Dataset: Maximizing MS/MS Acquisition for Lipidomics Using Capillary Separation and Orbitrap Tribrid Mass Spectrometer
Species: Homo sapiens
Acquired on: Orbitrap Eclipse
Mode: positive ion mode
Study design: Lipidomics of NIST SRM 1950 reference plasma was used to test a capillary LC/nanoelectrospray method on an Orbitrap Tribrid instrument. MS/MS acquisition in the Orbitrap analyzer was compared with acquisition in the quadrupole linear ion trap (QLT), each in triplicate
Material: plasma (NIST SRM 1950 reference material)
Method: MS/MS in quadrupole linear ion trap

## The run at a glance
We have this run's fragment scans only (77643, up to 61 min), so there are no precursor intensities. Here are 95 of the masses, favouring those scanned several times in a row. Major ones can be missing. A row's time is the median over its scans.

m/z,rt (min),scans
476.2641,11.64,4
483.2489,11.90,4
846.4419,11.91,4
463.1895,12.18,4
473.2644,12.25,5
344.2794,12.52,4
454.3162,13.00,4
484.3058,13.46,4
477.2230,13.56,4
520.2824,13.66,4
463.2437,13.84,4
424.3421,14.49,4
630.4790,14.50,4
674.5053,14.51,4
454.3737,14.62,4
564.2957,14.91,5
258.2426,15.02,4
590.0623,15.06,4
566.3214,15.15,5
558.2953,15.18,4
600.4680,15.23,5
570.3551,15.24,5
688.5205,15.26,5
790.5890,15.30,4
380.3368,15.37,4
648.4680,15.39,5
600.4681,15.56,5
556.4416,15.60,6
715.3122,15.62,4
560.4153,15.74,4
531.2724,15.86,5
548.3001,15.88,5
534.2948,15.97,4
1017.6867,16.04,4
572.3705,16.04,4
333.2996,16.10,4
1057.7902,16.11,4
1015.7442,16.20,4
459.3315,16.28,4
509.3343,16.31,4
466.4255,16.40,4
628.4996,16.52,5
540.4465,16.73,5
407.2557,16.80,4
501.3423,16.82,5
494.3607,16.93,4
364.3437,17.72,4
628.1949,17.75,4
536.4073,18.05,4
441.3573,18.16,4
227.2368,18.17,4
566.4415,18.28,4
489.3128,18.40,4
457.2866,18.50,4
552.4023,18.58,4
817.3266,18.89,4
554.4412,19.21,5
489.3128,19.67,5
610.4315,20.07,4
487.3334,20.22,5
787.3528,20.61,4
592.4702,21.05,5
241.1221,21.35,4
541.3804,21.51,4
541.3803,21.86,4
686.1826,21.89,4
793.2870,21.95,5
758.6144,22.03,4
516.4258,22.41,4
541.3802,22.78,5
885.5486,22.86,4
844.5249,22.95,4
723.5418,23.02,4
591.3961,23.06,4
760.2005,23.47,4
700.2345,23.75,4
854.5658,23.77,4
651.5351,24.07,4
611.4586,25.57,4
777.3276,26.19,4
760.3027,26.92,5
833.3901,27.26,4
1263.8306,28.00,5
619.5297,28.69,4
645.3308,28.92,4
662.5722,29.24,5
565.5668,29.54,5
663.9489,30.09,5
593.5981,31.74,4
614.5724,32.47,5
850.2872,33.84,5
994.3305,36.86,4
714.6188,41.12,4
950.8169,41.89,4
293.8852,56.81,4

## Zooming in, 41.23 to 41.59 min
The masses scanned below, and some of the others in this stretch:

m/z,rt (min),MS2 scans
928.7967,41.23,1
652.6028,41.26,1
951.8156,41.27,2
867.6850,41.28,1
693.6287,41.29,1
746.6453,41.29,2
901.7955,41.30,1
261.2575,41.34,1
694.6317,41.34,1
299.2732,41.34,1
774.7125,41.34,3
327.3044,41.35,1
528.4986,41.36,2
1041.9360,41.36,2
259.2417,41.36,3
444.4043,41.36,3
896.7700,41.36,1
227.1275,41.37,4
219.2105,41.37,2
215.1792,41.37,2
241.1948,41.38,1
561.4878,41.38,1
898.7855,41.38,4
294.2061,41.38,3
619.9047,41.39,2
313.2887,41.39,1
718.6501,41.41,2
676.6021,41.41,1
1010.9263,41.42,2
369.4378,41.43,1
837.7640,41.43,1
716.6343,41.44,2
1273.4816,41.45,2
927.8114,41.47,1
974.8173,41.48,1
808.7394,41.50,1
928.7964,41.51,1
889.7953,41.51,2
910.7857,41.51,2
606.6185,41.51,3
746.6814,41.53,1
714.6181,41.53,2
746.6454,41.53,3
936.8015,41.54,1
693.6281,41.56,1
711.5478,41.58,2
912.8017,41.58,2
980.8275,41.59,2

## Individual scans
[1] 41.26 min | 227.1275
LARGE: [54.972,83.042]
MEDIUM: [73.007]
The ion is C12H19O4+. A better scan would help confirm this. Some main peaks are unassigned, so the spectrum may be mixed.

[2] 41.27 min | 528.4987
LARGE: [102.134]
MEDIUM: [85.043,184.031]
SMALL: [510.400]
Ion formula probably C32H66NO4+. Some main peaks are unassigned, so the spectrum may be mixed.

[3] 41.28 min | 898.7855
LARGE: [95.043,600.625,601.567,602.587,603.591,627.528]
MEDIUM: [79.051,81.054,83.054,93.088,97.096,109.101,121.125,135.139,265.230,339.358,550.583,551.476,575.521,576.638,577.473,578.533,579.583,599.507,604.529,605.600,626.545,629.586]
The ion is C57H104NO6+.

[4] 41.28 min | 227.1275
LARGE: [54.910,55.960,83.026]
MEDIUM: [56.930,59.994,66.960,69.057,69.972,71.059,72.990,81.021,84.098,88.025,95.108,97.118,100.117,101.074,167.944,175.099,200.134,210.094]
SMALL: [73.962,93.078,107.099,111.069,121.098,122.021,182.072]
The ion is C12H19O4+. A better scan would help confirm this. Some main peaks are unassigned, so the spectrum may be mixed.

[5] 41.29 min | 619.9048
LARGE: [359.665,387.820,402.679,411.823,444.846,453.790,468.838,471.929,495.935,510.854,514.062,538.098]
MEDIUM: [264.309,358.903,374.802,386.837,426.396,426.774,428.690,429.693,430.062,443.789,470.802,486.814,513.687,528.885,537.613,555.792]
Reads as inorganic or metal-containing ion. Estimated probability 0.65.

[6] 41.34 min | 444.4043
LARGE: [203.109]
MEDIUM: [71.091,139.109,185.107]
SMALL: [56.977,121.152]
Ion formula probably C26H54NO4+. A better scan would help confirm this. Some main peaks are unassigned, so the spectrum may be mixed.

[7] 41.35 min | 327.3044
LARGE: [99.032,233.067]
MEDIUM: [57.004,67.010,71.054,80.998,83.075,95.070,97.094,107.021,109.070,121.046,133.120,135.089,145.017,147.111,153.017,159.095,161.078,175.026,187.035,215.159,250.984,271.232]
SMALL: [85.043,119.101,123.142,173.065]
Ion formula probably C24H39+. May be an in-source fragment.

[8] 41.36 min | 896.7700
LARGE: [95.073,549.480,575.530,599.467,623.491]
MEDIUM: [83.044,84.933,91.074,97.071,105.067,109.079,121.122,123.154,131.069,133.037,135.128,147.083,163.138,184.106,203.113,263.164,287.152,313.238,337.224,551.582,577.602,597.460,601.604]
Ion formula probably C57H102NO6+.

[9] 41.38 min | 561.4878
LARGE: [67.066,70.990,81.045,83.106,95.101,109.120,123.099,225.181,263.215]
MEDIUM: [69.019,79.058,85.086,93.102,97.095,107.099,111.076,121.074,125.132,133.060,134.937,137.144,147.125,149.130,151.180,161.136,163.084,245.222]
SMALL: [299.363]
No confident match or formula.

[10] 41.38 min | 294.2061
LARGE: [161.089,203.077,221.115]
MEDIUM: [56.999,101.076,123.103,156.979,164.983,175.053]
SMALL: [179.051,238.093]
Ion formula probably C17H28NO3+. Some main peaks are unassigned, so the spectrum may be mixed.

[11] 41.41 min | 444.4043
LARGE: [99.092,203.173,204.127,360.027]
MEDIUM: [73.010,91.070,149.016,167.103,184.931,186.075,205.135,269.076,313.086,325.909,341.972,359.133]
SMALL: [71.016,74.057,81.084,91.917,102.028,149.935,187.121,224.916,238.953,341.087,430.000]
Ion formula probably C26H54NO4+. A better scan would help confirm this. Some main peaks are unassigned, so the spectrum may be mixed.

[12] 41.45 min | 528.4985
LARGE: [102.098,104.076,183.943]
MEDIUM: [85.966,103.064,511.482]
Ion formula probably C32H66NO4+. A better scan would help confirm this. Some main peaks are unassigned, so the spectrum may be mixed.

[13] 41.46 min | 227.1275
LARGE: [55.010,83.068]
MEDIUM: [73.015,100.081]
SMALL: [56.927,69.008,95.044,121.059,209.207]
Ion formula probably C12H19O4+. A better scan would help confirm this. Some main peaks are unassigned, so the spectrum may be mixed.

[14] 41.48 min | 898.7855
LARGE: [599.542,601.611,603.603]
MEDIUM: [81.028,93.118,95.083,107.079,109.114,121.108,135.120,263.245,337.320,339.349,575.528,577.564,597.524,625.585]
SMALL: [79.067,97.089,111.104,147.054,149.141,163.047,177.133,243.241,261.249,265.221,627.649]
The ion is C57H104NO6+.

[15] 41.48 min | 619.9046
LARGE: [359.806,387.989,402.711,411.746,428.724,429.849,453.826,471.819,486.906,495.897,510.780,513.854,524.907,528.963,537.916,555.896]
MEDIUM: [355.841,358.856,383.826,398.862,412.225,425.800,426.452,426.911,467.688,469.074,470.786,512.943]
Reads as inorganic or metal-containing ion. Estimated probability 0.65.

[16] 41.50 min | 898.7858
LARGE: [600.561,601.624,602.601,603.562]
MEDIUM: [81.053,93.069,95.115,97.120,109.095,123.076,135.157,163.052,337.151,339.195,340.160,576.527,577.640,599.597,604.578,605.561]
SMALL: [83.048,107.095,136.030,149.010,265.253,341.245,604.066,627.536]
Ion formula probably C57H104NO6+.

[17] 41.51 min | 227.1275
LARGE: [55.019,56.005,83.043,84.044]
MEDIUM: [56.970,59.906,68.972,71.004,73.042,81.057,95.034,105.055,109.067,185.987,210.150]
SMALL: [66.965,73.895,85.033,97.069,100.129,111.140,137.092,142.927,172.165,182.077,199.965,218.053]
The ion is C12H19O4+. A better scan would help confirm this. Some main peaks are unassigned, so the spectrum may be mixed.

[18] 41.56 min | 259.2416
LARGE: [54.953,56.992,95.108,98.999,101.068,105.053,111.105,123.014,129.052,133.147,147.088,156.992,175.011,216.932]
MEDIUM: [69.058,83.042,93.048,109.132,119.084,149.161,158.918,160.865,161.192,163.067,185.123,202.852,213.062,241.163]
Ion formula probably C19H31+. A better scan would help confirm this. Some main peaks are unassigned, so the spectrum may be mixed.

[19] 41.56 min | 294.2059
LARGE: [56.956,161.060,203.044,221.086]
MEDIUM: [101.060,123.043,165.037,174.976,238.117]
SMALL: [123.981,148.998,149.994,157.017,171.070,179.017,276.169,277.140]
Ion formula probably C17H28NO3+. A better scan would help confirm this. Some main peaks are unassigned, so the spectrum may be mixed.

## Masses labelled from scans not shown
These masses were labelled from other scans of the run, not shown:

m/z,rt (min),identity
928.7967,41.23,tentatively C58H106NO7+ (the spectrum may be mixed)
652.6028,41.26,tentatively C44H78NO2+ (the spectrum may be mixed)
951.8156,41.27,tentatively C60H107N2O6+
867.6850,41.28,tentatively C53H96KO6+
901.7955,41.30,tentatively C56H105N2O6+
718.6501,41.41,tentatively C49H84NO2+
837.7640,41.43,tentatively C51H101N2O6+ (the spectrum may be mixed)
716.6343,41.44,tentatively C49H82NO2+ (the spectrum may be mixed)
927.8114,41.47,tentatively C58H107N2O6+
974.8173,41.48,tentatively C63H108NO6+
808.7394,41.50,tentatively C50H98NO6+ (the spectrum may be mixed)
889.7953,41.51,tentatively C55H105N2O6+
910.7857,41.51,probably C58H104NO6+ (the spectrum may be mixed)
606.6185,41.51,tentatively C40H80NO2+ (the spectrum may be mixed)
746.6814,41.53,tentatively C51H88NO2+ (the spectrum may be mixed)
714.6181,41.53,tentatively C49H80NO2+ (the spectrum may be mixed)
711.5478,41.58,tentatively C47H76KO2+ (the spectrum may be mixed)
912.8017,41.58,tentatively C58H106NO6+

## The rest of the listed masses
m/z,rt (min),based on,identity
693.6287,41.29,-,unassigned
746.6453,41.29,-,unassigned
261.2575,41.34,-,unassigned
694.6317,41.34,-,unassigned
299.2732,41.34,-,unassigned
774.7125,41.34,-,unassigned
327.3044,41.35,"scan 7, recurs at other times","tentatively C24H39+ (perhaps background, or a peak's tail)"
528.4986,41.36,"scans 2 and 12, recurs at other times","tentatively C32H66NO4+ (the spectrum may be mixed) (perhaps background, or a peak's tail)"
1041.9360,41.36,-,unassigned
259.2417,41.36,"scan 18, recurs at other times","tentatively C19H31+ (the spectrum may be mixed) (perhaps background, or a peak's tail)"
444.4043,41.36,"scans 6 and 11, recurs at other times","tentatively C26H54NO4+ (the spectrum may be mixed) (perhaps background, or a peak's tail)"
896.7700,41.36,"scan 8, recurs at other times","tentatively C57H102NO6+ (perhaps background, or a peak's tail)"
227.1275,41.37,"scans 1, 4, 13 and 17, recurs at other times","probably C12H19O4+ (the spectrum may be mixed) (perhaps background, or a peak's tail)"
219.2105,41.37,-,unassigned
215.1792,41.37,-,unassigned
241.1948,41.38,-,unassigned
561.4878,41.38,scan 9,unassigned
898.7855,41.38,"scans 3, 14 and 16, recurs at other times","probably C57H104NO6+ (perhaps background, or a peak's tail)"
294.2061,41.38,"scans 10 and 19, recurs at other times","tentatively C17H28NO3+ (the spectrum may be mixed) (perhaps background, or a peak's tail)"
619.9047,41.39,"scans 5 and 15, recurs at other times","probably an inorganic or metal-containing ion (perhaps background, or a peak's tail)"
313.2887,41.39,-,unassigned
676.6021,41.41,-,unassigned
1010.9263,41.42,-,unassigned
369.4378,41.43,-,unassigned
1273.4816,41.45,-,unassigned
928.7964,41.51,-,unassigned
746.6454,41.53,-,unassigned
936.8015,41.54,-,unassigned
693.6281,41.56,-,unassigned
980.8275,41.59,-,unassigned